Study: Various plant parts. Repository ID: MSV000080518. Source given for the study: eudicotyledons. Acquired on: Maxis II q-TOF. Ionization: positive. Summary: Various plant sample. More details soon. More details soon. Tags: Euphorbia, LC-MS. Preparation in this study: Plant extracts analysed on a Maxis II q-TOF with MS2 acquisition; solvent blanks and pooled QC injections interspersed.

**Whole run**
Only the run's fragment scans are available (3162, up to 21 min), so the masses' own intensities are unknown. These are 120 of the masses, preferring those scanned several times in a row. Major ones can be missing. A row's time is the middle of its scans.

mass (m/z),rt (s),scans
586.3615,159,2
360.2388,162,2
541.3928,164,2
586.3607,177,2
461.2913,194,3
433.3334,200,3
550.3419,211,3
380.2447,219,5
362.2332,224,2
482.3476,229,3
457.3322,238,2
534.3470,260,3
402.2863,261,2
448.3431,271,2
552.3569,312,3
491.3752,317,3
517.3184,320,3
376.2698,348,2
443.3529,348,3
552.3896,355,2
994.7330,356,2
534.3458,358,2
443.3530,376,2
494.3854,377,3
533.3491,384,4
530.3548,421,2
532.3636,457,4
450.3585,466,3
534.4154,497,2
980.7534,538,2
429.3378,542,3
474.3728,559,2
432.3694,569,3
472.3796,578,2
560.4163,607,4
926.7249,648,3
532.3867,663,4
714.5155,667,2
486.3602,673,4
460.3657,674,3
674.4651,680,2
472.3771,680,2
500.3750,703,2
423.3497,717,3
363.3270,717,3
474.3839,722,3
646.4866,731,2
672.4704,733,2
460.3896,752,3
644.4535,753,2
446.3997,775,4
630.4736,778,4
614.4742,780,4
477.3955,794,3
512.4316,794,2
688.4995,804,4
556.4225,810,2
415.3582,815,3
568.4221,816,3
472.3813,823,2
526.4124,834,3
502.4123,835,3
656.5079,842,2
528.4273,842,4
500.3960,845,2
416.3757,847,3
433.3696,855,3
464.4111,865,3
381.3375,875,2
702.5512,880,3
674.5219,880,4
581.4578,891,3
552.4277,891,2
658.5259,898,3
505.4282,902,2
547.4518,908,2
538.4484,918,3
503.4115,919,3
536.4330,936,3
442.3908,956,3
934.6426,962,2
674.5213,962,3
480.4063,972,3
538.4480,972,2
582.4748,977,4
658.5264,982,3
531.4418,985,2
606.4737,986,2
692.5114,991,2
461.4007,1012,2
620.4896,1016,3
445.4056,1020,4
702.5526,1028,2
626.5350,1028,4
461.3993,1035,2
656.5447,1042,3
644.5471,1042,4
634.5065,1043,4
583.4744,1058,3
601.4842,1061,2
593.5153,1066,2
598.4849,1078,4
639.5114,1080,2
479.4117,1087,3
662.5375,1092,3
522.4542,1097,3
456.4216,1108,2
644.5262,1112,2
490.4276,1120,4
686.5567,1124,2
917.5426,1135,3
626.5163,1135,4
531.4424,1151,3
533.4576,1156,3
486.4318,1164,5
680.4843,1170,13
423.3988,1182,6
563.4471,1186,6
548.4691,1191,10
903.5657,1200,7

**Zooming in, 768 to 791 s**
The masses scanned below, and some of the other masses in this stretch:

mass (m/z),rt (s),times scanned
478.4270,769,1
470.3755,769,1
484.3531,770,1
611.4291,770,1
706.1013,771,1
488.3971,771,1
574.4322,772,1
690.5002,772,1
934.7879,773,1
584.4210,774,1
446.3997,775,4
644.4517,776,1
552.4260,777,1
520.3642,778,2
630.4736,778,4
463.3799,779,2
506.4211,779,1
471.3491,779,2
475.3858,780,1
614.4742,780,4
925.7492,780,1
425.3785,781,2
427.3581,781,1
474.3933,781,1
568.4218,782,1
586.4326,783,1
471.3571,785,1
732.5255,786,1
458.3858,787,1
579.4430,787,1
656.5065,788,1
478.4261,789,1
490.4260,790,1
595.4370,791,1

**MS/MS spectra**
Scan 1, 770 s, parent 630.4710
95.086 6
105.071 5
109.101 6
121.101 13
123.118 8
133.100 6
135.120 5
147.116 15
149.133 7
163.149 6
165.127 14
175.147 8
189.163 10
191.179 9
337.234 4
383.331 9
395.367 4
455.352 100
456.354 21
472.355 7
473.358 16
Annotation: Ion C38H64NO6+, likely [M+NH4]+ of C38H60O6; structure open.
Peaks:
- 95.086 C7H11+
- 105.071 C8H9+
- 109.101 C8H13+
- 191.179 C14H23+
- 383.331 C27H43O+
- 395.367 C29H47+
- 455.352 C30H47O3+

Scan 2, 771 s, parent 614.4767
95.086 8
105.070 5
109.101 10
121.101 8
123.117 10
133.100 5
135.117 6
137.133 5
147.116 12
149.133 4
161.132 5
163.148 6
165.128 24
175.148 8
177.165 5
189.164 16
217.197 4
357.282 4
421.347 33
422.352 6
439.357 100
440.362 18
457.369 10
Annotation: Fragments with one fitting formula: 105.070 C8H9+, 95.086 C7H11+. Formula candidates: C33H64N3O7+, score 0.08.

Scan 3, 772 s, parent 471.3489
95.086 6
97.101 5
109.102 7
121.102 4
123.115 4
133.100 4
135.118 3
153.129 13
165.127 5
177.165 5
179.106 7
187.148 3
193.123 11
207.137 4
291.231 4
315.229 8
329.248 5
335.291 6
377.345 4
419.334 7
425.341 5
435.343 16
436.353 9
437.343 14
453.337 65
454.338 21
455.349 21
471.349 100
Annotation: Ion C30H47O4+, likely [M+H]+ of C30H46O4; structure open.
Peaks:
- 95.086 C7H11+
- 97.101 C7H13+
- 109.102 C8H13+
- 153.129 C10H17O+
- 165.127 C11H17O+
- 177.165 C13H21+
- 179.106 C11H15O2+
- 187.148 C14H19+
- 193.123 C12H17O2+
- 291.231 C19H31O2+
- 329.248 C22H33O2+
- 425.341 C29H45O2+
- 453.337 C30H45O3+
- 471.349 C30H47O4+ precursor
Structure candidates for C30H46O4 [M+H]+, most likely first:
- Kadsuracoccinic acid C, C=C(C)C1CCC2C(=CCC3(C)C(C(C)CCC=C(C)C(=O)O)CCC23C)C1(C)CCC(=O)O: 0.21
- Nigranoic acid, C=C(C)C1CCC2C3(C)CCC(C(C)CCC=C(C)C(=O)O)C3(C)CCC23CC13CCC(=O)O: 0.07
- Lippiolidolic acid, C=C(C)C1OC(=O)CC2(C)CCC3(C)C(CCC4C(C)(CCC(=O)O)C(C(=C)C)CCC43C)C12: 0.03
- none of these: 0.69

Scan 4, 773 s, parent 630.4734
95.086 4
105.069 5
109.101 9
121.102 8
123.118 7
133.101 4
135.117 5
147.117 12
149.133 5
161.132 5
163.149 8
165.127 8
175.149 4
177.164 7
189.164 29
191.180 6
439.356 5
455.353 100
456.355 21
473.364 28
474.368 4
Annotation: Ion C38H64NO6+, likely [M+NH4]+ of C38H60O6; structure open.
Peaks:
- 95.086 C7H11+
- 105.069 C8H9+
- 109.101 C8H13+
- 165.127 C11H17O+
- 177.164 C13H21+
- 189.164 C14H21+
- 191.180 C14H23+
- 455.353 C30H47O3+
- 473.364 C30H49O4+

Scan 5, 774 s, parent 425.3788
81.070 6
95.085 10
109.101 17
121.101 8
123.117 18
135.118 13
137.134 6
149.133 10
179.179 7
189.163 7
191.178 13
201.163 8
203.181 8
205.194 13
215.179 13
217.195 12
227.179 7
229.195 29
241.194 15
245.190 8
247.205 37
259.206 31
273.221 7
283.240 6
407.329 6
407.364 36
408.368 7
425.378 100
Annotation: The ion is C30H49O+.
Peaks:
- 81.070 C6H9+
- 95.085 C7H11+
- 109.101 C8H13+
- 137.134 C10H17+
- 179.179 C13H23+
- 201.163 C15H21+
- 203.181 C15H23+
- 217.195 C16H25+
- 227.179 C17H23+
- 229.195 C17H25+
- 241.194 C18H25+
- 245.190 C17H25O+
- 259.206 C18H27O+
- 273.221 C19H29O+
- 425.378 C30H49O+ precursor

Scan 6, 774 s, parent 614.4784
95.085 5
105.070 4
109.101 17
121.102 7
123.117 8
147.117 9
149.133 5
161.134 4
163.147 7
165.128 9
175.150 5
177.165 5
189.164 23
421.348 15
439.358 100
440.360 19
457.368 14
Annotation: Fragments with one fitting formula: 109.101 C8H13+.

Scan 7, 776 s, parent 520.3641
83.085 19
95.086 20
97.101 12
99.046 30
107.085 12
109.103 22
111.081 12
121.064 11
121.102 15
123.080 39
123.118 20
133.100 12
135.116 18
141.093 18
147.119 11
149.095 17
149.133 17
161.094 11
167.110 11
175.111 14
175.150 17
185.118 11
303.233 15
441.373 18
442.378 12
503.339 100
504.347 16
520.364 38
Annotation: Ion formula probably C30H50NO6+.
Peaks:
- 83.085 C6H11+
- 95.086 C7H11+
- 97.101 C7H13+
- 109.103 C8H13+
- 111.081 C7H11O+
- 121.064 C8H9O+
- 123.080 C8H11O+
- 175.111 C12H15O+
- 185.118 C10H17O3+
- 303.233 C20H31O2+
- 503.339 C30H47O6+
- 504.347 C30H48O6+•
- 520.364 C30H50NO6+ precursor

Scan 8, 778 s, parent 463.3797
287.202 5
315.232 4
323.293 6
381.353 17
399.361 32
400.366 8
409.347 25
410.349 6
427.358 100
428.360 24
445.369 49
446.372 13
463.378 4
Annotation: Ion C29H51O4+, likely [M+H]+ of C29H50O4; structure open.
Peaks:
- 381.353 C28H45+
- 399.361 C28H47O+
- 409.347 C29H45O+
- 427.358 C29H47O2+
- 445.369 C29H49O3+
- 463.378 C29H51O4+ precursor

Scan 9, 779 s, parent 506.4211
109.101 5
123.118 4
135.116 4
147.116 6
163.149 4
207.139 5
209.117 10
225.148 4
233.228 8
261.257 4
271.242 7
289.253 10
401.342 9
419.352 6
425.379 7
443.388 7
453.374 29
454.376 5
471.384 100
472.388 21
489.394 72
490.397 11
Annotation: Ion C31H56NO4+, likely [M+NH4]+ of C31H52O4; structure open.
Peaks:
- 109.101 C8H13+
- 207.139 C13H19O2+
- 209.117 C12H17O3+
- 225.148 C13H21O3+
- 233.228 C17H29+
- 271.242 C20H31+
- 289.253 C20H33O+
- 401.342 C27H45O2+
- 419.352 C27H47O3+
- 425.379 C30H49O+
- 443.388 C30H51O2+
- 453.374 C31H49O2+
- 471.384 C31H51O3+
- 489.394 C31H53O4+

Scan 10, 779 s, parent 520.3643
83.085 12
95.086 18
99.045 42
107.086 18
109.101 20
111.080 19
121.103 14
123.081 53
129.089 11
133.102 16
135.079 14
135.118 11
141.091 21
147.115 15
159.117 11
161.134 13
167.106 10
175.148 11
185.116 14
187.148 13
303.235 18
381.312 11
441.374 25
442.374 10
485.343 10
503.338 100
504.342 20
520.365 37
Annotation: Ion formula probably C30H50NO6+.
Peaks:
- 83.085 C6H11+
- 95.086 C7H11+
- 99.045 C5H7O2+
- 107.086 C8H11+
- 109.101 C8H13+
- 111.080 C7H11O+
- 123.081 C8H11O+
- 141.091 C8H13O2+
- 303.235 C20H31O2+
- 503.338 C30H47O6+
- 520.365 C30H50NO6+ precursor

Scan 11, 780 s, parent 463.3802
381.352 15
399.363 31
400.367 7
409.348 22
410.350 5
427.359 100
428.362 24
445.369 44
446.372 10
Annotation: The ion is C29H51O4+.
Peaks:
- 381.352 C28H45+
- 399.363 C28H47O+
- 409.348 C29H45O+
- 427.359 C29H47O2+
- 445.369 C29H49O3+

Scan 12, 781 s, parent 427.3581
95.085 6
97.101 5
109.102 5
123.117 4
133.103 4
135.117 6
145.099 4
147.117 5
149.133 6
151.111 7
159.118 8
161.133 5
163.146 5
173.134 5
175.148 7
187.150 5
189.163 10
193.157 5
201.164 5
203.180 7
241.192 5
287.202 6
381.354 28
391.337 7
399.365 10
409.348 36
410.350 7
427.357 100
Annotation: The ion is C29H47O2+.
Peaks:
- 95.085 C7H11+
- 97.101 C7H13+
- 109.102 C8H13+
- 173.134 C13H17+
- 201.164 C15H21+
- 203.180 C15H23+
- 287.202 C19H27O2+
- 381.354 C28H45+
- 391.337 C29H43+
- 399.365 C28H47O+
- 409.348 C29H45O+
- 427.357 C29H47O2+ precursor

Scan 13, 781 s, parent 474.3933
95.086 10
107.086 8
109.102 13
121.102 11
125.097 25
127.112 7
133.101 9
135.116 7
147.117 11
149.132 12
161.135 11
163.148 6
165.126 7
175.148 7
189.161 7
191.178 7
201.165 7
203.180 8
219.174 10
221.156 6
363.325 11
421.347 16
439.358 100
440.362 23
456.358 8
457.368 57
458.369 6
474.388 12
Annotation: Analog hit: 2a-Acetoxy-3,22-stictandione | CC(=O)OC1CC2(C)C(CCC3(C)C2CCC2C4(C)CCC(C)(C)C(=O)C4CCC23C)C(C)(C)C1=O | [M+NH4]+ | delta -42.0106 | -C2H2O. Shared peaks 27, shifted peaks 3. Likely C30H48O3, observed as [M+NH4]+. The formula is firmer than the structure.
Peaks:
- 95.086 C7H11+
- 107.086 C8H11+
- 109.102 C8H13+
- 125.097 C8H13O+
- 201.165 C15H21+
- 203.180 C15H23+
- 219.174 C15H23O+
- 421.347 C30H45O+
- 439.358 C30H47O2+
- 457.368 C30H49O3+

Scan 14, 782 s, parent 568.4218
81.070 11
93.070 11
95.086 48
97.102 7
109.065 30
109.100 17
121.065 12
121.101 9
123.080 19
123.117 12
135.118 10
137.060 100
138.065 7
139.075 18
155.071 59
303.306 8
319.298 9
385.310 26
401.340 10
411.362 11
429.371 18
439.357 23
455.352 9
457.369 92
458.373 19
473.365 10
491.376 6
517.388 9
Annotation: Fragments with one fitting formula: 97.102 C7H13+, 95.086 C7H11+, 93.070 C7H9+, 81.070 C6H9+.

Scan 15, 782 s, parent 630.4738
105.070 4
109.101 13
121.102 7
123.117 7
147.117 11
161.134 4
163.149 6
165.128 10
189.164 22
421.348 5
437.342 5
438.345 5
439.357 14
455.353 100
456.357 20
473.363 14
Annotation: Ion C38H64NO6+, likely [M+NH4]+ of C38H60O6; structure open.
Peaks:
- 105.070 C8H9+
- 109.101 C8H13+
- 165.128 C11H17O+
- 189.164 C14H21+
- 421.348 C30H45O+
- 437.342 C30H45O2+
- 439.357 C30H47O2+
- 455.353 C30H47O3+
- 473.363 C30H49O4+

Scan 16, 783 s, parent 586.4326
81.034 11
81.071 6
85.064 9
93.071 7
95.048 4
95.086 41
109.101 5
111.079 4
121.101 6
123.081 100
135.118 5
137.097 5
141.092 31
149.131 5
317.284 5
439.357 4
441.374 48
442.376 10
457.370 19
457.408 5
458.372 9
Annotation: Fragments with one fitting formula: 137.097 C9H13O+, 109.101 C8H13+, 95.086 C7H11+, 93.071 C7H9+, 81.071 C6H9+.

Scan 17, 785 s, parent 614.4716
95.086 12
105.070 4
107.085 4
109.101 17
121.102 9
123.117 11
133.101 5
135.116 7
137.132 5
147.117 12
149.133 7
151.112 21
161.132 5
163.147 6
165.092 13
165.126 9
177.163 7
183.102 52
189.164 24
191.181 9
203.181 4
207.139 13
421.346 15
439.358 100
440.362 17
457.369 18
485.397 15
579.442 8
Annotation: Fragments with one fitting formula: 109.101 C8H13+, 95.086 C7H11+.

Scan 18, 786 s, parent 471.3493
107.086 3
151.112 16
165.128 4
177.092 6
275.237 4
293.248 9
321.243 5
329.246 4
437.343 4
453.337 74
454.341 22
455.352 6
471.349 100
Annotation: The ion is C30H47O4+.
Peaks:
- 107.086 C8H11+
- 151.112 C10H15O+
- 165.128 C11H17O+
- 177.092 C11H13O2+
- 275.237 C19H31O+
- 293.248 C19H33O2+
- 321.243 C20H33O3+
- 453.337 C30H45O3+
- 471.349 C30H47O4+ precursor

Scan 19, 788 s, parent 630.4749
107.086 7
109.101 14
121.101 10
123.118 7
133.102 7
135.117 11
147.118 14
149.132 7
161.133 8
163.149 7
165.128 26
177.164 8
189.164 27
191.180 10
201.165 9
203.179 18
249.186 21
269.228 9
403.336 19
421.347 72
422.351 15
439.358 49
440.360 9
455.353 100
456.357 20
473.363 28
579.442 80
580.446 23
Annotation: Ion C38H64NO6+, likely [M+NH4]+ of C38H60O6; structure open.
Peaks:
- 107.086 C8H11+
- 109.101 C8H13+
- 165.128 C11H17O+
- 177.164 C13H21+
- 189.164 C14H21+
- 191.180 C14H23+
- 201.165 C15H21+
- 203.179 C15H23+
- 249.186 C16H25O2+
- 269.228 C20H29+
- 421.347 C30H45O+
- 439.358 C30H47O2+
- 455.353 C30H47O3+
- 473.363 C30H49O4+

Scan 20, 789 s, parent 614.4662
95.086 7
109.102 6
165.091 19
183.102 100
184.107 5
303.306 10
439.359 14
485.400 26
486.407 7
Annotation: Fragments with one fitting formula: 109.102 C8H13+, 95.086 C7H11+.

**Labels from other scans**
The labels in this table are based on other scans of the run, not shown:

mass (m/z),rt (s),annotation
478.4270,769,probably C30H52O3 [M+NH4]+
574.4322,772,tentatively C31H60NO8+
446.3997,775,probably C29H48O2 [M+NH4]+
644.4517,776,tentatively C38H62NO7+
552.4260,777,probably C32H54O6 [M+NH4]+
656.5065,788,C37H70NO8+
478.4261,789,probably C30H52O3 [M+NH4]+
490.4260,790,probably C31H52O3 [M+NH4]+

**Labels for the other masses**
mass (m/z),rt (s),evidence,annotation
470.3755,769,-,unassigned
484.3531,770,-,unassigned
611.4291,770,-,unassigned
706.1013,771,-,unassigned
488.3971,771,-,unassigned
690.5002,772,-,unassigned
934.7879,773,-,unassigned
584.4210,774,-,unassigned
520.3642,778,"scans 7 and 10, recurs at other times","tentatively C30H50NO6+ (perhaps background, or a peak's tail)"
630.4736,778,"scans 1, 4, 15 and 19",probably C38H60O6 [M+NH4]+
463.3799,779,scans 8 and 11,probably C29H50O4 [M+H]+
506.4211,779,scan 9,probably C31H52O4 [M+NH4]+
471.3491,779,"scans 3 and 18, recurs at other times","probably C30H46O4 [M+H]+ (perhaps background, or a peak's tail)"
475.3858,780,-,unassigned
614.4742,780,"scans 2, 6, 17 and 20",unassigned
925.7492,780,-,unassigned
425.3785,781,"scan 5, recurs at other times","C30H49O+ (perhaps background, or a peak's tail)"
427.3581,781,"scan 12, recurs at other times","C29H47O2+ (perhaps background, or a peak's tail)"
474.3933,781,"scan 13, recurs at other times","probably C30H48O3 [M+NH4]+ (perhaps background, or a peak's tail)"
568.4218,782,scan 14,unassigned
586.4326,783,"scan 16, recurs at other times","unassigned (perhaps background, or a peak's tail)"
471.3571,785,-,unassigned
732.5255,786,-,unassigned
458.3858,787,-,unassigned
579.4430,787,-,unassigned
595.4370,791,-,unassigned